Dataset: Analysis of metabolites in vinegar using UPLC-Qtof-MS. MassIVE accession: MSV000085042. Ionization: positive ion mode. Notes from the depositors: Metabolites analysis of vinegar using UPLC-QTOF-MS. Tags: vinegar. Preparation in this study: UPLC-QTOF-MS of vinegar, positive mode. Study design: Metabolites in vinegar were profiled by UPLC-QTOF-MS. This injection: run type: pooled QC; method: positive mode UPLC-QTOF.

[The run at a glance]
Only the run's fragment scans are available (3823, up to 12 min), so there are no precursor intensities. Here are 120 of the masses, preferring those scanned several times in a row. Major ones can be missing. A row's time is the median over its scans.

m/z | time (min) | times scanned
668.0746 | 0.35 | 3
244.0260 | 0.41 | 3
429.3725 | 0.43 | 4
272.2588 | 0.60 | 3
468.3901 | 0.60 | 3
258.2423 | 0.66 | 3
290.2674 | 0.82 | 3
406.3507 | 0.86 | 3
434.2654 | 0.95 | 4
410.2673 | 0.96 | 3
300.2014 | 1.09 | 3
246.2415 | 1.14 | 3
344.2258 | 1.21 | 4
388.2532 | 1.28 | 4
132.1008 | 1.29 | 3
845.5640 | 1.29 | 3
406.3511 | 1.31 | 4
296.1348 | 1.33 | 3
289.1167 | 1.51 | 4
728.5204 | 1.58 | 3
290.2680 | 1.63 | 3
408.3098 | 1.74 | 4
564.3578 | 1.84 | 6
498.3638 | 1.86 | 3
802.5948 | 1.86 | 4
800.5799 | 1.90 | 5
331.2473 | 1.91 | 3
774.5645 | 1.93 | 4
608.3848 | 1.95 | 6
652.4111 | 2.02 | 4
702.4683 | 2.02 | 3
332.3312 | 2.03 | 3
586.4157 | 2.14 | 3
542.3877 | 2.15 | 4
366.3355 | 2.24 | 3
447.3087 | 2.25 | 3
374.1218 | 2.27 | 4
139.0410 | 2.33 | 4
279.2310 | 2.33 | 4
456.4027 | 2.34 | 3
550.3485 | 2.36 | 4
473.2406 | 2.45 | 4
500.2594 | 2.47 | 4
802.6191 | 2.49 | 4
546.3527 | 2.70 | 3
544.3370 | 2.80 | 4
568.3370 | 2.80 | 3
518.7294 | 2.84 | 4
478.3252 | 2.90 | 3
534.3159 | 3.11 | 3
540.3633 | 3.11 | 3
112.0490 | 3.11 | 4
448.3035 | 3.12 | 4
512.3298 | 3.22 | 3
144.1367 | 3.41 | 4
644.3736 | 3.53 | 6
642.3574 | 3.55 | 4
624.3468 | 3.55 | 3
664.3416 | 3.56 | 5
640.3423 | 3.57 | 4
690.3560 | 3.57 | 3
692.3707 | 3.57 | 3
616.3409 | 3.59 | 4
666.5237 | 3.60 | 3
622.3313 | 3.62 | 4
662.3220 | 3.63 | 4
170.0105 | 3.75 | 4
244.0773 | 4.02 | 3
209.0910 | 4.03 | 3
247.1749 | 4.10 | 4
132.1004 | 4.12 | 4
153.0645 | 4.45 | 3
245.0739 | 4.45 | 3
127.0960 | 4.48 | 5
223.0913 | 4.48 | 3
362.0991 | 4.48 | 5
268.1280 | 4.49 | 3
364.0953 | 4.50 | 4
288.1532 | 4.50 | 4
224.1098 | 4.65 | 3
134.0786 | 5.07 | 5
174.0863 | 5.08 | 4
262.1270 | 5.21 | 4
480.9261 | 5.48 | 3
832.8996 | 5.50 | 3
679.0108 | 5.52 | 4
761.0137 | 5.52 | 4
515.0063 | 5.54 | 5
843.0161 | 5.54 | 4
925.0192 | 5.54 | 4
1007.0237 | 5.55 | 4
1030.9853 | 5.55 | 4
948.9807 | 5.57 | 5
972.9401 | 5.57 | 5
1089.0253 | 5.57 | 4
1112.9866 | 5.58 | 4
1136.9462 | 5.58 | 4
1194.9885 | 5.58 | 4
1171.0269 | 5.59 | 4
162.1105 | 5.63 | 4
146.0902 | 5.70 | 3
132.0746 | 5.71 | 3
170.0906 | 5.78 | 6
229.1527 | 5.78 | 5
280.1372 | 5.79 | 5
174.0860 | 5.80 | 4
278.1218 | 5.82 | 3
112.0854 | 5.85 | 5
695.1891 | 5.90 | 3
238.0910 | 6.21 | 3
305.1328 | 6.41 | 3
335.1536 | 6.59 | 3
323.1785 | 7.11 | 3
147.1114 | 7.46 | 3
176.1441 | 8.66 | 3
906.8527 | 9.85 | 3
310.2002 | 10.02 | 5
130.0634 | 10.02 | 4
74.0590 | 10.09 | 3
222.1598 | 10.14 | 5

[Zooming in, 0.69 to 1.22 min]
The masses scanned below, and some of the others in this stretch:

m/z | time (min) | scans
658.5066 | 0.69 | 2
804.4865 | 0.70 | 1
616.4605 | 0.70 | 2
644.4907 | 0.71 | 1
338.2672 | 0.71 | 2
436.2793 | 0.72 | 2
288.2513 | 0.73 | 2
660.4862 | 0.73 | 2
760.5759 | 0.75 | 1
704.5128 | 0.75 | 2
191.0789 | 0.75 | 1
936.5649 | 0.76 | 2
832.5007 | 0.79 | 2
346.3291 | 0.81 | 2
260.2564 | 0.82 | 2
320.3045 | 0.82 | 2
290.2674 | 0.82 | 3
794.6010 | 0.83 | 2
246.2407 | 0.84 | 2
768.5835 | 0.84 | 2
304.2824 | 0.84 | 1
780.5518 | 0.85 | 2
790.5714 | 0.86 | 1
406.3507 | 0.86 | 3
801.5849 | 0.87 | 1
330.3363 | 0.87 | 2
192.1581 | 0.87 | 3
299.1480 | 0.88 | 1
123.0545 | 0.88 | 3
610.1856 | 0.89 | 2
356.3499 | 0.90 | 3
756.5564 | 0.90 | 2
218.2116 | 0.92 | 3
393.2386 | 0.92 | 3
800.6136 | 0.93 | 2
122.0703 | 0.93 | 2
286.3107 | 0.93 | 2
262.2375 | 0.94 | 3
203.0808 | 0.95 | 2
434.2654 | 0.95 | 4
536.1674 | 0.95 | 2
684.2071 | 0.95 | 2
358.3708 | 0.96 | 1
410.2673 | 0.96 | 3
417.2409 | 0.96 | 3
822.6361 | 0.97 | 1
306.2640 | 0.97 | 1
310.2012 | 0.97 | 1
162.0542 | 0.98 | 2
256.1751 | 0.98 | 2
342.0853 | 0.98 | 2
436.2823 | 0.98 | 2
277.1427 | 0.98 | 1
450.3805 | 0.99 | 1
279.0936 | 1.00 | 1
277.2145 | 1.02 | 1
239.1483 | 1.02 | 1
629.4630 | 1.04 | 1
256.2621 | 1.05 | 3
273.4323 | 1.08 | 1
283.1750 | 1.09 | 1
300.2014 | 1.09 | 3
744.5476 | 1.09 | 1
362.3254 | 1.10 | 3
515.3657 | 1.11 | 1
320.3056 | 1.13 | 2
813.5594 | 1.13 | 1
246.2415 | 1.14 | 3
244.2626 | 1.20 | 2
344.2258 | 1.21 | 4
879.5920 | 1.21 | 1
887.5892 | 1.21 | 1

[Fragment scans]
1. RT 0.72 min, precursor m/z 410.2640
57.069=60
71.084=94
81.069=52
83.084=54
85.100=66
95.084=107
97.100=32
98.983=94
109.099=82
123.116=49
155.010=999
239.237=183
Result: Likely CPA(16:0/0:0), CCCCCCCCCCCCCCCC(=O)OCC1COP(=O)(O)O1 or a close isomer (C19H37O6P, [M+NH4]+).
Fragment ions:
57.069 C4H9+
71.084 C5H11+
81.069 C6H9+
83.084 C6H11+
85.100 C6H13+
95.084 C7H11+
98.983 H4O4P+
109.099 C8H13+
123.116 C9H15+
155.010 C3H8O5P+
239.237 C16H31O+

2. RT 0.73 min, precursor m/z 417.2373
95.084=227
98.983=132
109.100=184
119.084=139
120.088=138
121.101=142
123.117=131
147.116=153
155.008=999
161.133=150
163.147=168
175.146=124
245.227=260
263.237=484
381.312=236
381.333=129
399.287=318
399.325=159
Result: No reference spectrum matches. Formula: undetermined. By mass alone: 123.117 C9H15+.

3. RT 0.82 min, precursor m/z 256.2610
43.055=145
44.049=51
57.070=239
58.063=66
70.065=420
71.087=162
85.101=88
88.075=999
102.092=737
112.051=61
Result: [M+H]+, C16H33NO, CCCCCCCCCCCCN1CCOCC1, 4-Dodecylmorpholine [level 2] Chain, branch and double-bond positions are not determined.
Fragment ions:
43.055 C3H7+
44.049 C2H6N+
57.070 C4H9+
70.065 C4H8N+
71.087 C5H11+
88.075 C4H10NO+
102.092 C5H12NO+

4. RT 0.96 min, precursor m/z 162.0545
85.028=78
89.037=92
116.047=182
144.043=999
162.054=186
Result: Likely formula C9H7NO2 ([M+H]+, ion C9H8NO2+).
Possible structures for C9H7NO2 [M+H]+ (probability):
2,4-Quinolinediol, Oc1cc(O)c2ccccc2n1, p=21%
2,8-Quinolinediol, O=c1ccc2cccc(O)c2[nH]1, p=6%
quinoline-2,6-diol, Oc1ccc2nc(O)ccc2c1, p=4%
7-hydroxy-1H-quinolin-2-one, O=c1ccc2ccc(O)cc2[nH]1, p=4%
other, p=65%
Fragment ions:
85.028 C4H5O2+ loss of C5H3N
89.037 C7H5+ loss of C2H3NO2
116.047 C8H6N+ loss of CH2O2
144.043 C9H6NO+ loss of H2O
162.054 C9H8NO2+ (precursor)

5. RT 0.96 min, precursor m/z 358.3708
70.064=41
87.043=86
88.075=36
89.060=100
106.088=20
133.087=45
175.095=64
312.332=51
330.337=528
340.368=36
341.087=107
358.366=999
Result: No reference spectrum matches. Formula: undetermined. By mass alone: 89.060 C4H9O2+, 88.075 C4H10NO+, 87.043 C4H7O2+, 70.064 C4H8N+.

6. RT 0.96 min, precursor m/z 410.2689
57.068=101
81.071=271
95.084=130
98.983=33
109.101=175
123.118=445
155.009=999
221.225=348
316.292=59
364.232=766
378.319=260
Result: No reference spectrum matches. Formula: undetermined. By mass alone: 109.101 C8H13+, 81.071 C6H9+, 57.068 C4H9+.

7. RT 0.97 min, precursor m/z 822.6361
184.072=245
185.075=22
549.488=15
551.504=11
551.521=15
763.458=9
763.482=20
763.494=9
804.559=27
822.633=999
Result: ether phosphatidylcholine; PC O-40:5; C48H88NO7P; [M+H]+. Only the total of carbons and double bonds is known.
Fragment ions:
184.072 C5H15NO4P+
549.488 C35H65O4+
551.504 C35H67O4+
551.521 C39H67O+
822.633 C48H89NO7P+ (precursor)

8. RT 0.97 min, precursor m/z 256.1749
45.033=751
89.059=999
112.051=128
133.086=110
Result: Likely formula C10H22O6 ([M+NH4]+, ion C10H26NO6+). Likely class: Organooxygen compounds.
Possible structures for C10H22O6 [M+NH4]+ (probability):
pentaethylene glycol, OCCOCCOCCOCCOCCO, p=16%
other, p=84%
Fragment ions:
45.033 C2H5O+
89.059 C4H9O2+
133.086 C6H13O3+

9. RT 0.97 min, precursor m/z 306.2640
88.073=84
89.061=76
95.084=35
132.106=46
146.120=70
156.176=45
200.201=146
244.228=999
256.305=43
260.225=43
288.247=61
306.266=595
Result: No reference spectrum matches. Tentative formulas, best first: C16H36NO4+, score 0.15. By mass alone: 89.061 C4H9O2+, 88.073 C4H10NO+.

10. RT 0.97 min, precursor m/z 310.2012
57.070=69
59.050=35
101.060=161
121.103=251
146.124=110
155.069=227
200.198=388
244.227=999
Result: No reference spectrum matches. Tentative formulas, best first: C14H32NO4S+, score 0.14. By mass alone: 57.070 C4H9+.

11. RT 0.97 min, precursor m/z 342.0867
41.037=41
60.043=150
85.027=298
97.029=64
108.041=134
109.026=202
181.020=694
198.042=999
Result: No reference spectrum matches. Tentative formulas, best first: C17H16N3O3S+, score 0.26; C18H17NO4P+, score 0.14. By mass alone: 60.043 C2H6NO+.

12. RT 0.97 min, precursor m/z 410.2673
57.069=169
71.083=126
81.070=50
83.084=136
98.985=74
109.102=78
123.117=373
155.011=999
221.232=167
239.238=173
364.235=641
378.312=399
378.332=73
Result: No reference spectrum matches. Formula: undetermined. By mass alone: 123.117 C9H15+, 109.102 C8H13+, 83.084 C6H11+, 57.069 C4H9+.

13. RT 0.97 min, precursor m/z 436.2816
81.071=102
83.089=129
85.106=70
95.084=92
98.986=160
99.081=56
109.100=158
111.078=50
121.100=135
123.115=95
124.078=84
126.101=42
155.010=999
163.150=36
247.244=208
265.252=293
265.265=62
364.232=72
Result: Ion formula probably C21H43NO6P+.
Possible structures for C21H39O6P [M+NH4]+ (probability):
CPA(18:1(9Z)/0:0), CCCCCCCCC=CCCCCCCCC(=O)OCC1COP(=O)(O)O1, p=23%
other, p=77%
Fragment ions:
95.084 C7H11+
99.081 C6H11O+
109.100 C8H13+
111.078 C7H11O+
121.100 C9H13+
123.115 C9H15+
265.252 C18H33O+

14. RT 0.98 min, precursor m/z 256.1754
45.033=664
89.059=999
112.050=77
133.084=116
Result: Likely formula C10H22O6 ([M+NH4]+, ion C10H26NO6+).
Possible structures for C10H22O6 [M+NH4]+ (probability):
pentaethylene glycol, OCCOCCOCCOCCOCCO, p=16%
other, p=84%
Fragment ions:
45.033 C2H5O+
89.059 C4H9O2+
133.084 C6H13O3+

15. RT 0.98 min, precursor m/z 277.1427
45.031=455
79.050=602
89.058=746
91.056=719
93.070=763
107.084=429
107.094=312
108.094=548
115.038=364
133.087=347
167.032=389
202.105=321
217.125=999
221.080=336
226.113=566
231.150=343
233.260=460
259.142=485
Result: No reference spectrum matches. Formula: undetermined. Losses from the precursor: C4H8 to 221.080. By mass alone: 93.070 C7H9+, 89.058 C4H9O2+.

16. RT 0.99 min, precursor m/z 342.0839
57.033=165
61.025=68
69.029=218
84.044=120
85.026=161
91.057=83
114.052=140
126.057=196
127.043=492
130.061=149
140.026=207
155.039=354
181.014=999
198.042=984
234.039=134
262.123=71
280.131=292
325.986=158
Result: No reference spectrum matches. Formula: undetermined. By mass alone: 57.033 C3H5O+.

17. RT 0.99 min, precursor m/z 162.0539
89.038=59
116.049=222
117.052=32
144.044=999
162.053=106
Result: Likely formula C9H7NO2 ([M+H]+, ion C9H8NO2+).
Possible structures for C9H7NO2 [M+H]+ (probability):
2,4-Quinolinediol, Oc1cc(O)c2ccccc2n1, p=22%
2,8-Quinolinediol, O=c1ccc2cccc(O)c2[nH]1, p=6%
quinoline-2,6-diol, Oc1ccc2nc(O)ccc2c1, p=4%
7-hydroxy-1H-quinolin-2-one, O=c1ccc2ccc(O)cc2[nH]1, p=4%
other, p=64%
Fragment ions:
89.038 C7H5+ loss of C2H3NO2
116.049 C8H6N+ loss of CH2O2
144.044 C9H6NO+ loss of H2O
162.053 C9H8NO2+ (precursor)

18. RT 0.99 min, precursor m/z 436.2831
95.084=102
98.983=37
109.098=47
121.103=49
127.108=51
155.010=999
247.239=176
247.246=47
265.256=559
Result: Ion formula probably C21H43NO6P+.
Fragment ions:
95.084 C7H11+
247.239 C18H31+

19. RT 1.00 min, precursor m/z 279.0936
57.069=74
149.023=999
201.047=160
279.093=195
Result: Ion formula C18H16OP+; adduct and structure open. Much of the strong signal is not assigned to this ion.

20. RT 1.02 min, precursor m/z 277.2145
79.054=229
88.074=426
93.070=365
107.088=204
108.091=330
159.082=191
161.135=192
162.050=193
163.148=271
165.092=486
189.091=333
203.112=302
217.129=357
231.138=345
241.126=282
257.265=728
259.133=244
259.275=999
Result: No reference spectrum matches. Formula: undetermined. By mass alone: 163.148 C12H19+, 93.070 C7H9+.

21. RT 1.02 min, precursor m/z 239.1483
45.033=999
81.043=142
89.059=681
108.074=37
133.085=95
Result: Appears at about the same time as scan 8, and together they fit one molecule, C10H22O6, as [M+NH4]+ there and [M+H]+ here. Tentatively pentaethylene glycol, OCCOCCOCCOCCOCCO (C10H22O6, [M+H]+).
Possible structures for C10H22O6 [M+H]+ (probability):
pentaethylene glycol, OCCOCCOCCOCCOCCO, p=65%
other, p=35%
Fragment ions:
45.033 C2H5O+
89.059 C4H9O2+
133.085 C6H13O3+

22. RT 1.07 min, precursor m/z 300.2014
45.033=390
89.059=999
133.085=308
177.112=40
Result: Hexaethylene glycol, OCCOCCOCCOCCOCCOCCO; C12H26O7, [M+NH4]+. No standard was run.
Possible structures for C12H26O7 [M+NH4]+ (probability):
Hexaethylene glycol, OCCOCCOCCOCCOCCOCCO, p=91%
other, p=9%
Fragment ions:
45.033 C2H5O+
89.059 C4H9O2+ (*CCOCCO)
133.085 C6H13O3+ (*CCOCCOCCO)

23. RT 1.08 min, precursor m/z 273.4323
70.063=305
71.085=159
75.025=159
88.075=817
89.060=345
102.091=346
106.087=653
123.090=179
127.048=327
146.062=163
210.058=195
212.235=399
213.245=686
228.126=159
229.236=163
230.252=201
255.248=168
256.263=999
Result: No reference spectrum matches. Formula: undetermined. By mass alone: 71.085 C5H11+, 70.063 C4H8N+.

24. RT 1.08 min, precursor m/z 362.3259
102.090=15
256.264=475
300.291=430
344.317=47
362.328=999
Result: [M+H]+ of C20H43NO4; a weak lead is CCCCCCCCCCCCN(CCOCCO)CCOCCO or something close to it. Likely class: Organonitrogen compounds.
Fragment ions:
256.264 C16H34NO+
300.291 C18H38NO2+ loss of C2H6O2
344.317 C20H42NO3+ loss of H2O
362.328 C20H44NO4+ (precursor)

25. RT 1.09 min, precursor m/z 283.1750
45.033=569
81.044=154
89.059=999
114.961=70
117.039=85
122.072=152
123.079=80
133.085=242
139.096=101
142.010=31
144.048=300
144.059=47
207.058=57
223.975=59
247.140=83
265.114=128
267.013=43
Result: Appears at about the same time as scan 22, and together they fit one molecule, C12H26O7, as [M+NH4]+ there and [M+H]+ here. That would make the ion C12H27O7+.
Fragment ions:
45.033 C2H5O+
89.059 C4H9O2+
123.079 C8H11O+
133.085 C6H13O3+

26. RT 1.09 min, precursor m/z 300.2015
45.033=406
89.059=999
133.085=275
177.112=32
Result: Hexaethylene glycol, OCCOCCOCCOCCOCCOCCO; C12H26O7, [M+NH4]+. No standard was run.
Possible structures for C12H26O7 [M+NH4]+ (probability):
Hexaethylene glycol, OCCOCCOCCOCCOCCOCCO, p=91%
other, p=9%
Fragment ions:
45.033 C2H5O+
89.059 C4H9O2+ (*CCOCCO)
133.085 C6H13O3+ (*CCOCCOCCO)

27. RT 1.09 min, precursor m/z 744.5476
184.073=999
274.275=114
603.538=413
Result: Likely formula C41H78NO8P ([M+H]+, ion C41H79NO8P+).
Fragment ions:
274.275 C16H36NO2+

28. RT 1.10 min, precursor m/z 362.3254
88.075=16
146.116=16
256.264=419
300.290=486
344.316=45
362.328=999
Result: [M+H]+ of C20H43NO4; a weak lead is CCCCCCCCCCCCN(CCOCCO)CCOCCO or something close to it. Likely class: Organonitrogen compounds.
Fragment ions:
256.264 C16H34NO+
300.290 C18H38NO2+ loss of C2H6O2
344.316 C20H42NO3+ loss of H2O
362.328 C20H44NO4+ (precursor)

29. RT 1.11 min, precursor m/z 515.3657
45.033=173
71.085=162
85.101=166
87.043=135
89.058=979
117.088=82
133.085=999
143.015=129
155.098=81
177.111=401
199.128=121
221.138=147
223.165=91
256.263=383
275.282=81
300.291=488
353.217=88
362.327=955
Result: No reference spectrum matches. Formula: undetermined. By mass alone: 89.058 C4H9O2+, 87.043 C4H7O2+, 85.101 C6H13+, 71.085 C5H11+, 45.033 C2H5O+.

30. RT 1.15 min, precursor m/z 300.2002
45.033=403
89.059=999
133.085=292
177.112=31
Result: Hexaethylene glycol, OCCOCCOCCOCCOCCOCCO; C12H26O7, [M+NH4]+. No standard was run.
Possible structures for C12H26O7 [M+NH4]+ (probability):
Hexaethylene glycol, OCCOCCOCCOCCOCCOCCO, p=91%
other, p=9%
Fragment ions:
45.033 C2H5O+
89.059 C4H9O2+ (*CCOCCO)
133.085 C6H13O3+ (*CCOCCOCCO)

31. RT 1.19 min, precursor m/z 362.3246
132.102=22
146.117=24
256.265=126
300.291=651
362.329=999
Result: [M+H]+ of C20H43NO4; a weak lead is CCCCCCCCCCCCN(CCOCCO)CCOCCO or something close to it.
Fragment ions:
300.291 C18H38NO2+ loss of C2H6O2

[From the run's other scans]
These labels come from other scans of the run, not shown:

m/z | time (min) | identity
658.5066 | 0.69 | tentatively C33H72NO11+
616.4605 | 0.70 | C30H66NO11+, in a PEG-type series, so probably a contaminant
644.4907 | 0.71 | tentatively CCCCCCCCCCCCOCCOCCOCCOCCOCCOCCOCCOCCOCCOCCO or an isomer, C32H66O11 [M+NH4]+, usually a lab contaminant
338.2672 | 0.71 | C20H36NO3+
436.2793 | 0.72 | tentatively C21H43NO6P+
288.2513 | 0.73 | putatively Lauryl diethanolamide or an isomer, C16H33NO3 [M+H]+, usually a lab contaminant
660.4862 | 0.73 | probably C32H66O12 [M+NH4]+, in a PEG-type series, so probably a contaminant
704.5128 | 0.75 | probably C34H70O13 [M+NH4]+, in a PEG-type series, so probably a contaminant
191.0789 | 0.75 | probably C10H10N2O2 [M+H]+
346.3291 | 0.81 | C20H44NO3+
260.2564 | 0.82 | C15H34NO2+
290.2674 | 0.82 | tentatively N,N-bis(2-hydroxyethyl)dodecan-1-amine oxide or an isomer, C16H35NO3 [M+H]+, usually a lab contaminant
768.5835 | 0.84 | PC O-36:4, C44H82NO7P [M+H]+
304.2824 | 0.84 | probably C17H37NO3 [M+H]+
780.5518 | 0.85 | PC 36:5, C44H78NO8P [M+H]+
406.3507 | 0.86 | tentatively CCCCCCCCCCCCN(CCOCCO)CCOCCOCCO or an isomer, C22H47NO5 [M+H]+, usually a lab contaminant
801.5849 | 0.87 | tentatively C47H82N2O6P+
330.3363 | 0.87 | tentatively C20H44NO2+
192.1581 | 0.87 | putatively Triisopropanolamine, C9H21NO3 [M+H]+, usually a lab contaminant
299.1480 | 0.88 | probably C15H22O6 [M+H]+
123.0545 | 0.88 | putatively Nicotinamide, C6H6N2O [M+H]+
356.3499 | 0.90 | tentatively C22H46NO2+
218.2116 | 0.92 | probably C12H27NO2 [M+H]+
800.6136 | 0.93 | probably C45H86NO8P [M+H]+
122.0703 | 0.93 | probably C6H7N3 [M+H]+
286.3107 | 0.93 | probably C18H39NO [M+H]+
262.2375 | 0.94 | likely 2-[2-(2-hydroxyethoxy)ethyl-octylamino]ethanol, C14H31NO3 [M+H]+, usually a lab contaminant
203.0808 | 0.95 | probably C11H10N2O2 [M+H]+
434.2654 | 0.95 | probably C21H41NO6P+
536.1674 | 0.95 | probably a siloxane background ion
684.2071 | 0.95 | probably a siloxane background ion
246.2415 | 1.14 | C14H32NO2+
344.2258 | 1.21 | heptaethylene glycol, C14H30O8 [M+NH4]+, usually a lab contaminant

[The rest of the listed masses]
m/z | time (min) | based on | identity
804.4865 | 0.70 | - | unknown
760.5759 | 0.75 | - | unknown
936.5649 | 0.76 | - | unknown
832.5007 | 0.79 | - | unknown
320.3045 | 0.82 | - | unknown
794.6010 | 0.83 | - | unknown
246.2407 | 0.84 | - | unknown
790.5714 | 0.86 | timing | probably [M+Na]+ of the molecule that gives 768.5835 (PC O-36:4)
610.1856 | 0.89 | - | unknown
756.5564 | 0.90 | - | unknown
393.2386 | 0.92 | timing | probably [M+H]+ of the molecule that gives 410.2673 (likely CPA(16:0/0:0) or an isomer)
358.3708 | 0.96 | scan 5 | unknown
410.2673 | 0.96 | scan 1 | likely CPA(16:0/0:0) or an isomer, C19H37O6P [M+NH4]+
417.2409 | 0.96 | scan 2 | unknown
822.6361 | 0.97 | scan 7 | PC O-40:5, C48H88NO7P [M+H]+
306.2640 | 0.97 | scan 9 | unknown
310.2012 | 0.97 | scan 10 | unknown
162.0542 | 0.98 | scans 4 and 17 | probably C9H7NO2 [M+H]+
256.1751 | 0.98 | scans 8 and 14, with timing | probably [M+NH4]+ of the molecule that gives 239.1483 (tentatively pentaethylene glycol), usually a lab contaminant
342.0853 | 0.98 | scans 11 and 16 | unknown
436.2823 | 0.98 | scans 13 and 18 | tentatively C21H43NO6P+
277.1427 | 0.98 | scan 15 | unknown
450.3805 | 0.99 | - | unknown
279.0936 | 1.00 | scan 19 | probably C18H16OP+ (the spectrum may be mixed)
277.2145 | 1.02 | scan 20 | unknown
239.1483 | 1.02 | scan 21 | tentatively pentaethylene glycol, C10H22O6 [M+H]+, usually a lab contaminant
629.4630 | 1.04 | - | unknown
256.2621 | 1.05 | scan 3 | putatively 4-Dodecylmorpholine or an isomer, C16H33NO [M+H]+, usually a lab contaminant
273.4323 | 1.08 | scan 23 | unknown
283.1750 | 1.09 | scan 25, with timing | probably [M+H]+ of the molecule that gives 300.2014 (Hexaethylene glycol), usually a lab contaminant
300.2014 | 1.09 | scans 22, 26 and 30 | Hexaethylene glycol, C12H26O7 [M+NH4]+, usually a lab contaminant
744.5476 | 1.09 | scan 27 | probably C41H78NO8P [M+H]+
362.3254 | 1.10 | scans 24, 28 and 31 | tentatively CCCCCCCCCCCCN(CCOCCO)CCOCCO or an isomer, C20H43NO4 [M+H]+, usually a lab contaminant
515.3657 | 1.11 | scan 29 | unknown
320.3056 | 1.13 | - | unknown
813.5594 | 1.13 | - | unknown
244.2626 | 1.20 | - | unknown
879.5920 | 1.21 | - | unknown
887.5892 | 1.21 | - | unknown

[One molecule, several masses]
- At 0.84 min, 2 masses probably come from one molecule, PC O-36:4 (C44H82NO7P): 768.5835 [M+H]+ and 790.5714 [M+Na]+.
- At 0.96 min, 2 masses probably come from one molecule, likely CPA(16:0/0:0) or an isomer (C19H37O6P): 410.2673 [M+NH4]+ and 393.2386 [M+H]+.
- At 1.02 min, 2 masses probably come from one molecule, tentatively pentaethylene glycol (C10H22O6), usually a lab contaminant: 239.1483 [M+H]+ and 256.1751 [M+NH4]+.
- At 1.09 min, 2 masses probably come from one molecule, Hexaethylene glycol (C12H26O7), usually a lab contaminant: 300.2014 [M+NH4]+ and 283.1750 [M+H]+.